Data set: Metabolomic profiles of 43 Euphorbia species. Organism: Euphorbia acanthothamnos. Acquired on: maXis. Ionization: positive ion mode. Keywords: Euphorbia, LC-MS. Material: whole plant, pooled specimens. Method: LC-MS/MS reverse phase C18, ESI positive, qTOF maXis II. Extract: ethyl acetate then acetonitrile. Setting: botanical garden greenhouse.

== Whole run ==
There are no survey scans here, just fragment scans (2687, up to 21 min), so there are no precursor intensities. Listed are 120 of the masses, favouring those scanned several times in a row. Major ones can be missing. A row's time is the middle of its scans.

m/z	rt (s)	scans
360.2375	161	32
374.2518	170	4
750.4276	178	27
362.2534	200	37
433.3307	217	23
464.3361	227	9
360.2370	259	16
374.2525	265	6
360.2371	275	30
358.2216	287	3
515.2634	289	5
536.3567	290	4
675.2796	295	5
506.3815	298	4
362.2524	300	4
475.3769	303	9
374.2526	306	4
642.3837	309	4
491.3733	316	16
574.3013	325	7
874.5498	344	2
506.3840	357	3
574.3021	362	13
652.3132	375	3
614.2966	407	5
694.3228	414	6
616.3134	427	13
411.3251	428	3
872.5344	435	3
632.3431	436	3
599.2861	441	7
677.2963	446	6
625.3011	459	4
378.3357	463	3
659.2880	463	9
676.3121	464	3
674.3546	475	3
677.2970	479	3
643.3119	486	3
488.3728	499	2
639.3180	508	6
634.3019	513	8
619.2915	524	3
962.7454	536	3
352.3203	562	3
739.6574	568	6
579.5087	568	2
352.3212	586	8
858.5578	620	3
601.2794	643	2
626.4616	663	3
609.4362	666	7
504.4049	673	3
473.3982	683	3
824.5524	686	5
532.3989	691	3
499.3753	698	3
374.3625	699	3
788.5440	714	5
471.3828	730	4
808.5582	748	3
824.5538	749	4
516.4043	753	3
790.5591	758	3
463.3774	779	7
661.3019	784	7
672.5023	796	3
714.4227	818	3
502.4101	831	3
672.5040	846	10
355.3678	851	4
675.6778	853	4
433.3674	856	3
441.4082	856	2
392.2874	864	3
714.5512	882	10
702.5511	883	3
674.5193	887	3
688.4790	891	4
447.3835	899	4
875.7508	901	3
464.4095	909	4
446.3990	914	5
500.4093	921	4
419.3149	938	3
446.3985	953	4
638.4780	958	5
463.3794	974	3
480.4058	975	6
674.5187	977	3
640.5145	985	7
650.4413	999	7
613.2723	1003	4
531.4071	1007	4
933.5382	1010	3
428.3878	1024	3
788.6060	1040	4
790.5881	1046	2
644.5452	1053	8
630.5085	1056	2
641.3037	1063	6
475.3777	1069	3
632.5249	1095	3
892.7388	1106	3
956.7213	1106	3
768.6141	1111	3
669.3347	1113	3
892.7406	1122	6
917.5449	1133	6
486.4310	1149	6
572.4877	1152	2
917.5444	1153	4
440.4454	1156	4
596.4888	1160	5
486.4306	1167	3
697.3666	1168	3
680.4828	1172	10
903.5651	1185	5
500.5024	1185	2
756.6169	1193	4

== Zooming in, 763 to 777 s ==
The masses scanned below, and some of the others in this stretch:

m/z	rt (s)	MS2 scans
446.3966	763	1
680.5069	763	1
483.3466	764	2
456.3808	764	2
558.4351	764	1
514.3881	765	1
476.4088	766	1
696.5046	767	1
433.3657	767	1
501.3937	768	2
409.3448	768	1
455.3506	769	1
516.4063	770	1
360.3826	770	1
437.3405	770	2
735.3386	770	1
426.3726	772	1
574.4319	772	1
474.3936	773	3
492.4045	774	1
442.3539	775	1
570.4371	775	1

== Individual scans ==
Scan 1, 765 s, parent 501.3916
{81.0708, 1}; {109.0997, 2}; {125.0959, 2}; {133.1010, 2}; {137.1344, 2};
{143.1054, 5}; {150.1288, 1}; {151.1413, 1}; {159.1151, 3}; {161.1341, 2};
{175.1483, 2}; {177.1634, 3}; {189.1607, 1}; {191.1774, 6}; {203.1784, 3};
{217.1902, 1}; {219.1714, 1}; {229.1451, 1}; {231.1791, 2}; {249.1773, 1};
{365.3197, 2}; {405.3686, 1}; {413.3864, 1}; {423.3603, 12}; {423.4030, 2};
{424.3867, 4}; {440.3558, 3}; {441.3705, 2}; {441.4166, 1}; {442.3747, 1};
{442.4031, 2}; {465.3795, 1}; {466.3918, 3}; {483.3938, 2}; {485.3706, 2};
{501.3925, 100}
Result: Composition C32H53O4+; not identified further. This scan alone may not settle the call.
Annotated peaks: 109.0997 C8H13+ | 125.0959 C8H13O+ | 133.1010 C10H13+ | 143.1054 C8H15O2+ | 159.1151 C12H15+ | 177.1634 C13H21+ | 191.1774 C14H23+ | 203.1784 C15H23+ | 405.3686 C27H49O2+ (C5H4O2 lost) | 423.3603 C30H47O+ (C2H6O3 lost) | 441.3705 C30H49O2+ (C2H4O2 lost) | 501.3925 precursor

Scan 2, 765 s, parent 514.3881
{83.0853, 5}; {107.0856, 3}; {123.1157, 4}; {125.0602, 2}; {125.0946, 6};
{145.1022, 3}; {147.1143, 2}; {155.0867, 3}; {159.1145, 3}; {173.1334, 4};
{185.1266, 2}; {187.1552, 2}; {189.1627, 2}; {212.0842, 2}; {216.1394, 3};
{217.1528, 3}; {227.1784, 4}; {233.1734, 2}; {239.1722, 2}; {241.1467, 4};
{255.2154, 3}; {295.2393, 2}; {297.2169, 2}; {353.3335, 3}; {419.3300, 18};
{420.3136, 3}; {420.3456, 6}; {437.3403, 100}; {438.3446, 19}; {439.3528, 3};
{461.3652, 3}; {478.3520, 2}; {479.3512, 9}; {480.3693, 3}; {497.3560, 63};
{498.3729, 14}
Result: Ion formula probably C32H52NO4+.
Annotated peaks: 83.0853 C6H11+ | 123.1157 C9H15+ | 125.0946 C8H13O+ | 227.1784 C17H23+ | 419.3300 C30H43O+ | 420.3456 C26H46NO3+ (C6H6O lost) | 437.3403 C30H45O2+ (C2H7NO2 lost)

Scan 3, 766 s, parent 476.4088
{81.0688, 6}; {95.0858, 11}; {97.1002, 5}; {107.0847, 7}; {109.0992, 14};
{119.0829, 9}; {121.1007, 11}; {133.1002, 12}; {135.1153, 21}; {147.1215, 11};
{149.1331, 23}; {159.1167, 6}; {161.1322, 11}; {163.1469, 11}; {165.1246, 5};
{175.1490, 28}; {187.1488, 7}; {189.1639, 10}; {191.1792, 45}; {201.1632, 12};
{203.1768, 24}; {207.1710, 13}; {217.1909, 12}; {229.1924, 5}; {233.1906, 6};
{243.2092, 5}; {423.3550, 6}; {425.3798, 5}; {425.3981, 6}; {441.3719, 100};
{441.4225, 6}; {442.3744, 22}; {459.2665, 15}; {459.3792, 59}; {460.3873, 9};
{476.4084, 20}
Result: Composition C30H54NO3+; not identified further. Another ion of the same compound would help confirm this.
Annotated peaks: 81.0688 C6H9+ | 95.0858 C7H11+ | 97.1002 C7H13+ | 107.0847 C8H11+ | 133.1002 C10H13+ | 135.1153 C10H15+ | 159.1167 C12H15+ | 163.1469 C12H19+ | 201.1632 C15H21+ | 243.2092 C18H27+ | 441.3719 C30H49O2+ (H2O + NH3 lost) | 459.3792 C30H51O3+ (NH3 lost) | 476.4084 precursor

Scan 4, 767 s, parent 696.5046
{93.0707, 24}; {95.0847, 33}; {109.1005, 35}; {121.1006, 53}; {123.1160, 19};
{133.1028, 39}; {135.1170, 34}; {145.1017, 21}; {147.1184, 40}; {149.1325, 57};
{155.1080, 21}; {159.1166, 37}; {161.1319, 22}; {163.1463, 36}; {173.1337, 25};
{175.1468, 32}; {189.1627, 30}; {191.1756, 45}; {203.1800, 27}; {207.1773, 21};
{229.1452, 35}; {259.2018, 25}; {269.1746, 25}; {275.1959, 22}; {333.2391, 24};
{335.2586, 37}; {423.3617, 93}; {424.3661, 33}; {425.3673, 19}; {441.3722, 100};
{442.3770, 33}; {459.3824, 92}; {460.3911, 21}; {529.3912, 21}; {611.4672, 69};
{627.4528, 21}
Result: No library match. No formula scored well. Fragments with one fitting formula: 163.1463 C12H19+, 123.1160 C9H15+, 109.1005 C8H13+, 95.0847 C7H11+.

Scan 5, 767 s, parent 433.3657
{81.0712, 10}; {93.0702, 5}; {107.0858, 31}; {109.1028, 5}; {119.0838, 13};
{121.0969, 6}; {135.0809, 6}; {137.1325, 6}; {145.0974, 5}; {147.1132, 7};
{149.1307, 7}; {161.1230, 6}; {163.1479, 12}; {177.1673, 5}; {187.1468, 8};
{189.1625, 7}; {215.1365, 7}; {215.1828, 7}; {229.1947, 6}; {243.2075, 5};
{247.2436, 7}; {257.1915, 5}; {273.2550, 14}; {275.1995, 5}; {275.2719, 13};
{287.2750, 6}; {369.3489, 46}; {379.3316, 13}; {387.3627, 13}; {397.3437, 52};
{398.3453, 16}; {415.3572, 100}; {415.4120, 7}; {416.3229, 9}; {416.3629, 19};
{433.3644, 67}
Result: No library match. No formula scored well. Neutral losses: 2 H2O to 397.3437, 3 H2O to 379.3316, CH2O2 + H2O to 369.3489.

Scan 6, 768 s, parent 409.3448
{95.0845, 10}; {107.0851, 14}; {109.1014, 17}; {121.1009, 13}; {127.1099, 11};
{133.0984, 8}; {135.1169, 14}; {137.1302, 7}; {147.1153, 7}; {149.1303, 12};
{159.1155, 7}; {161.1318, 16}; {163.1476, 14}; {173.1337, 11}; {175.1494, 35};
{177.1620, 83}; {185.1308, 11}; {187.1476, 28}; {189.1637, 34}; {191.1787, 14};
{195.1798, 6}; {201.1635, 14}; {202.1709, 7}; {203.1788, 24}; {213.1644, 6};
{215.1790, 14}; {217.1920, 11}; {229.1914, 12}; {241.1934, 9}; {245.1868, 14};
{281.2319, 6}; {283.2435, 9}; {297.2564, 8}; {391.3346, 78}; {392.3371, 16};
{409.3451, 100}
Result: Composition C29H45O+; not identified further.
Annotated peaks: 95.0845 C7H11+ | 107.0851 C8H11+ | 109.1014 C8H13+ | 127.1099 C8H15O+ | 135.1169 C10H15+ | 147.1153 C11H15+ | 159.1155 C12H15+ | 163.1476 C12H19+ | 177.1620 C13H21+ | 185.1308 C14H17+ | 187.1476 C14H19+ | 191.1787 C14H23+ | 201.1635 C15H21+ | 203.1788 C15H23+ | 215.1790 C16H23+ (C13H22O lost) | 241.1934 C18H25+ (C11H20O lost) | 297.2564 C22H33+ (C7H12O lost) | 391.3346 C29H43+ (H2O lost) | 409.3451 precursor

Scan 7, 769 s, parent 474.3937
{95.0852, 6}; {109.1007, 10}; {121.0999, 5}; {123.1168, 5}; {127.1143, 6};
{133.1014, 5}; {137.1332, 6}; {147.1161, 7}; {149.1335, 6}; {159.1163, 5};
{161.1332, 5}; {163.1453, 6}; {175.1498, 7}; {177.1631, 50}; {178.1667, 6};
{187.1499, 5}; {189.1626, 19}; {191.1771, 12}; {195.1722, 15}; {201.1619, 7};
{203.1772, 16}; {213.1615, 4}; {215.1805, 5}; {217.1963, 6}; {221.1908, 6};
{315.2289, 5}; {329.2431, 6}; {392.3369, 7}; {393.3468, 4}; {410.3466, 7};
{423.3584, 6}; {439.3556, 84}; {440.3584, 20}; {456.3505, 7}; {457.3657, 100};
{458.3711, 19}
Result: Composition C30H52NO3+; not identified further.
Annotated peaks: 95.0852 C7H11+ | 109.1007 C8H13+ | 123.1168 C9H15+ | 147.1161 C11H15+ | 159.1163 C12H15+ | 177.1631 C13H21+ | 189.1626 C14H21+ | 195.1722 C13H23O+ | 201.1619 C15H21+ | 203.1772 C15H23+ | 213.1615 C16H21+ | 315.2289 C21H31O2+ (C9H21NO lost) | 439.3556 C30H47O2+ (H2O + NH3 lost) | 457.3657 C30H49O3+ (NH3 lost)

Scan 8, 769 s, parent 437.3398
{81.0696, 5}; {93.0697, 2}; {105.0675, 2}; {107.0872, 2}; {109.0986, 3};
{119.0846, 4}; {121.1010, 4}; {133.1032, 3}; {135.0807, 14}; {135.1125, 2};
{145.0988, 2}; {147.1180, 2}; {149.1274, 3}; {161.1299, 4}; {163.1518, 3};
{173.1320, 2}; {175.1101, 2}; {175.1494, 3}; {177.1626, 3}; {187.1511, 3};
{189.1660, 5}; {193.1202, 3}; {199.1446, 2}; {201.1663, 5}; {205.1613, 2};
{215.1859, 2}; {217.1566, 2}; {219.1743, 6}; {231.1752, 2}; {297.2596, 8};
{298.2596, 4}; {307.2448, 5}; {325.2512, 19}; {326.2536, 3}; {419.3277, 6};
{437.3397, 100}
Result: Composition C30H45O2+; not identified further. Another ion of the same compound would help confirm this.

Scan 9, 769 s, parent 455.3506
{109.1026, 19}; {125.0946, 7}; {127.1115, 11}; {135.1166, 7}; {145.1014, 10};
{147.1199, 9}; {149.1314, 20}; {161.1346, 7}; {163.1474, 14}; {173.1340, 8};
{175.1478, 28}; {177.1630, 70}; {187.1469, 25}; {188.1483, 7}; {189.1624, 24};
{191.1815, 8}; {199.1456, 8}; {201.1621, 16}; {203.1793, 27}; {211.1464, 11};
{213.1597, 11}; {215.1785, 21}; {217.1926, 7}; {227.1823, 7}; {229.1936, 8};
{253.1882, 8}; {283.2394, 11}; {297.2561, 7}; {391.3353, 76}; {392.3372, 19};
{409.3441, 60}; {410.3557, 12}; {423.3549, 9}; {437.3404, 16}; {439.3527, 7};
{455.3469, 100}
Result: Composition C30H47O3+; not identified further. Likely class: Prenol lipids.
Annotated peaks: 125.0946 C8H13O+ | 127.1115 C8H15O+ | 135.1166 C10H15+ | 149.1314 C11H17+ | 163.1474 C12H19+ | 175.1478 C13H19+ | 177.1630 C13H21+ | 187.1469 C14H19+ | 189.1624 C14H21+ | 201.1621 C15H21+ | 211.1464 C16H19+ | 215.1785 C16H23+ | 229.1936 C17H25+ | 283.2394 C21H31+ (C9H16O3 lost) | 297.2561 C22H33+ (C8H14O3 lost) | 409.3441 C29H45O+ (CH2O2 lost) | 437.3404 C30H45O2+ (H2O lost) | 455.3469 precursor
Candidates for C30H46O3 [M+H]+, with the chance of each: Betulonic acid, C=C(C)C1CCC2(C(=O)O)CCC3(C)C(CCC4C5(C)CCC(=O)C(C)(C)C5CCC43C)C12, p=0.45 | oleanonic acid, CC1(C)CCC2(C(=O)O)CCC3(C)C(=CCC4C5(C)CCC(=O)C(C)(C)C5CCC43C)C2C1, p=0.18 | CC1(C)CCC23CCC4(C)C(CCC5C6(C)CCC(=O)C(C)(C)C6CCC54C)C2C1OC3=O, p=0.04 | not listed, p=0.33

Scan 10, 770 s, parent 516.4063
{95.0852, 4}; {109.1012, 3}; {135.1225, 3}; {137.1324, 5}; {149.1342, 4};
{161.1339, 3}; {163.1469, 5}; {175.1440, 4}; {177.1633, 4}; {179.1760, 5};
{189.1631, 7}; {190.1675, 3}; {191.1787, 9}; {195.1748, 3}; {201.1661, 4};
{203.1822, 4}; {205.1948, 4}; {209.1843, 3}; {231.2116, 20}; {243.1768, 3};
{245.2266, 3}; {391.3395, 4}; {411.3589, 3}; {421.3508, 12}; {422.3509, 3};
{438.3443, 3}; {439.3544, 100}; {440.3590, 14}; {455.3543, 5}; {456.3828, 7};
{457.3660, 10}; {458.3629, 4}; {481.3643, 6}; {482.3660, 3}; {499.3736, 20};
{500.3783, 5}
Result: C32H54NO4+; most likely C32H50O4 as [M+NH4]+. No structure assigned.
Annotated peaks: 137.1324 C10H17+ | 163.1469 C12H19+ | 177.1633 C13H21+ | 189.1631 C14H21+ | 191.1787 C14H23+ | 421.3508 C26H47NO3+• | 439.3544 C30H47O2+ (C2H7NO2 lost) | 457.3660 C30H49O3+ (C2H5NO lost) | 481.3643 C32H49O3+ (H2O + NH3 lost) | 499.3736 C32H51O4+ (NH3 lost)

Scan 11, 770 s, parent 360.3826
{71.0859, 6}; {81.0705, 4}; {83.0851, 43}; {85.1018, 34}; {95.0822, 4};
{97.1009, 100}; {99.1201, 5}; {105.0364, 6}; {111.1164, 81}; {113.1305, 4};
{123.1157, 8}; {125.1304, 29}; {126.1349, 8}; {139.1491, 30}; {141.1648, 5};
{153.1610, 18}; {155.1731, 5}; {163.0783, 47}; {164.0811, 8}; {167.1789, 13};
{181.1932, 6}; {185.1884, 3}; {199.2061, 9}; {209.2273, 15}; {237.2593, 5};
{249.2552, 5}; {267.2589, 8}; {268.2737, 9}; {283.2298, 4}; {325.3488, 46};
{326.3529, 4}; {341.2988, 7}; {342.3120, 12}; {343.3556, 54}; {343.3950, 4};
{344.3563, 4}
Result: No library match. No formula scored well. Neutral losses: NH3 to 343.3556. Fragments with one fitting formula: 123.1157 C9H15+, 111.1164 C8H15+, 97.1009 C7H13+, 83.0851 C6H11+.

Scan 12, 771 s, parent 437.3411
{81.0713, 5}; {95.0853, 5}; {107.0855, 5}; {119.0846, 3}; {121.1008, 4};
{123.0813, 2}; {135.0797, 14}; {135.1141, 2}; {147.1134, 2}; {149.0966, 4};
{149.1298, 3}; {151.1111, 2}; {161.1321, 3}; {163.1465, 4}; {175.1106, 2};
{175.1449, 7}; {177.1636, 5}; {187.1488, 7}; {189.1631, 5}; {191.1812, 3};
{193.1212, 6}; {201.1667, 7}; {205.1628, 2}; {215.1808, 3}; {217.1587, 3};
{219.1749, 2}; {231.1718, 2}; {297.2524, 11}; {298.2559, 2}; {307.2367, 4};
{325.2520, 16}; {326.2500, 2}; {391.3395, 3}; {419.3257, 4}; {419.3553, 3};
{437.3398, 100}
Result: Composition C30H45O2+; not identified further. Another ion of the same compound would help confirm this.

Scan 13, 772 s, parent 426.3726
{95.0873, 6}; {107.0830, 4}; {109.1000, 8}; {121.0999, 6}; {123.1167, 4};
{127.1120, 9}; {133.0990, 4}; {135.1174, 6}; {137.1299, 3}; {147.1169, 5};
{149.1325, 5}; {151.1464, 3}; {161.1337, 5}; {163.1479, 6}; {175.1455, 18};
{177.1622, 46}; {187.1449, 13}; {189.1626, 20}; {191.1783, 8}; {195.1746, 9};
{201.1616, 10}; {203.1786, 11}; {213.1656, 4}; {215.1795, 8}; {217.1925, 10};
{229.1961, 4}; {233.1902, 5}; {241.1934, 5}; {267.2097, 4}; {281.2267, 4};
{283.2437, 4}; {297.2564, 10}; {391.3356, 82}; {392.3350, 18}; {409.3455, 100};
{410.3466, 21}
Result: Ion formula probably C29H48NO+.
Annotated peaks: 109.1000 C8H13+ | 163.1479 C12H19+ | 177.1622 C13H21+ | 189.1626 C14H21+ | 191.1783 C14H23+ | 201.1616 C15H21+ | 203.1786 C15H23+ | 241.1934 C18H25+ (C11H23NO lost) | 297.2564 C22H33+ (C7H15NO lost) | 409.3455 C29H45O+ (NH3 lost)

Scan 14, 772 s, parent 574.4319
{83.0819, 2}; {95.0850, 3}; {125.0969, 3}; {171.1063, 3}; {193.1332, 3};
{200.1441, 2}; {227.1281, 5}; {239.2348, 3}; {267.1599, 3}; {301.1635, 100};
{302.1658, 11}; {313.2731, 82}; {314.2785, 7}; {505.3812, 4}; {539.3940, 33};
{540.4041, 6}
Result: Ion formula probably C31H60NO8+.
Annotated peaks: 301.1635 C15H25O6+ | 313.2731 C19H37O3+

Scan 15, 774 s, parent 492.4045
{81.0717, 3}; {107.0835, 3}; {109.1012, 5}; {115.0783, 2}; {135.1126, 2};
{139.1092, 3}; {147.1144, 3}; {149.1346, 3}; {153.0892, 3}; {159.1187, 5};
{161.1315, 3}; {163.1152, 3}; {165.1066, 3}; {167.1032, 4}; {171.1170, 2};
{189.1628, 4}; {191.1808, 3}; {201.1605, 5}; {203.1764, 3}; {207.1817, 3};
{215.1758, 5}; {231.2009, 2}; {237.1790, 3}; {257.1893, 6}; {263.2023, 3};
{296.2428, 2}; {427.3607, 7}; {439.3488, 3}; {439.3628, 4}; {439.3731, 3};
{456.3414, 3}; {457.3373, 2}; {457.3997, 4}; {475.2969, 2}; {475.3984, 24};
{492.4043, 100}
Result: Ion formula probably C30H54NO4+.

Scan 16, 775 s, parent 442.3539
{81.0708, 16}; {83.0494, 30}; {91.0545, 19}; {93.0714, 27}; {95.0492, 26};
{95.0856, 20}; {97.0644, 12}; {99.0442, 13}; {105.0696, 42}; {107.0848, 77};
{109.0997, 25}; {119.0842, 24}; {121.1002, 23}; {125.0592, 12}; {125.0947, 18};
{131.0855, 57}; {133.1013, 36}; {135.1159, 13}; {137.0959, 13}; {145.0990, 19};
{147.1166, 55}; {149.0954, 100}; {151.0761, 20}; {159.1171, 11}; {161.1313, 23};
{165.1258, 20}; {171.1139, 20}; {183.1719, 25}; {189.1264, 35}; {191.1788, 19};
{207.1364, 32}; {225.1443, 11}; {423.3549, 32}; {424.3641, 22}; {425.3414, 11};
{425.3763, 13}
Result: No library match. No formula scored well. Fragments with one fitting formula: 149.0954 C10H13O+, 137.0959 C9H13O+, 135.1159 C10H15+, 125.0592 C7H9O2+, 119.0842 C9H11+, 107.0848 C8H11+, 105.0696 C8H9+, 97.0644 C6H9O+, 95.0856 C7H11+, 95.0492 C6H7O+.

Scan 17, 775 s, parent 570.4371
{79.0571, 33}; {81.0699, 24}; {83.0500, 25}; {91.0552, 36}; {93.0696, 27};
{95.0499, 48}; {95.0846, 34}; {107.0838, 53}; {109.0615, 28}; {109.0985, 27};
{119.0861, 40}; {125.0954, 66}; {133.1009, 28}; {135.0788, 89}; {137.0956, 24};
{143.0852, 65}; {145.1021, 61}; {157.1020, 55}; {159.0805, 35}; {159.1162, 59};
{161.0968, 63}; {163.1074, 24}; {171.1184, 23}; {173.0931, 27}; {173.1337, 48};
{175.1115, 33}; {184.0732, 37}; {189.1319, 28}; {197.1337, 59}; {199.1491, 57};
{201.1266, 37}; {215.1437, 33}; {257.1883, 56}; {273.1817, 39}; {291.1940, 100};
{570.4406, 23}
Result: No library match. No formula scored well. Fragments with one fitting formula: 159.1162 C12H15+, 143.0852 C11H11+, 137.0956 C9H13O+, 133.1009 C10H13+, 125.0954 C8H13O+, 95.0846 C7H11+, 93.0696 C7H9+, 81.0699 C6H9+.

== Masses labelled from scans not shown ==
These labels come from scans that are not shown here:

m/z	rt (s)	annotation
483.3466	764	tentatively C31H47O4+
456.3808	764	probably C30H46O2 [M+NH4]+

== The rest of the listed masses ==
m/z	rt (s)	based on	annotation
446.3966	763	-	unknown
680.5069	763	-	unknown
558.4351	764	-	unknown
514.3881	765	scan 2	tentatively C32H52NO4+
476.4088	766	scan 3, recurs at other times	probably C30H54NO3+ (perhaps background, or a peak's tail)
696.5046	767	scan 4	unknown
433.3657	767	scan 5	unknown
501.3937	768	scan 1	probably C32H53O4+
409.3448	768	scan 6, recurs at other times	C29H45O+ (perhaps background, or a peak's tail)
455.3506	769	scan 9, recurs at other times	C30H47O3+ (perhaps background, or a peak's tail)
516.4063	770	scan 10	probably C32H50O4 [M+NH4]+
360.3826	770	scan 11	unknown
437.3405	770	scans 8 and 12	probably C30H45O2+
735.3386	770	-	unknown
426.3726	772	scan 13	tentatively C29H48NO+
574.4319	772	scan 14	tentatively C31H60NO8+
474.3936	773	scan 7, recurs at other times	C30H52NO3+ (perhaps background, or a peak's tail)
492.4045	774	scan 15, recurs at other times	tentatively C30H54NO4+ (perhaps background, or a peak's tail)
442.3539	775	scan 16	unknown
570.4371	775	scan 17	unknown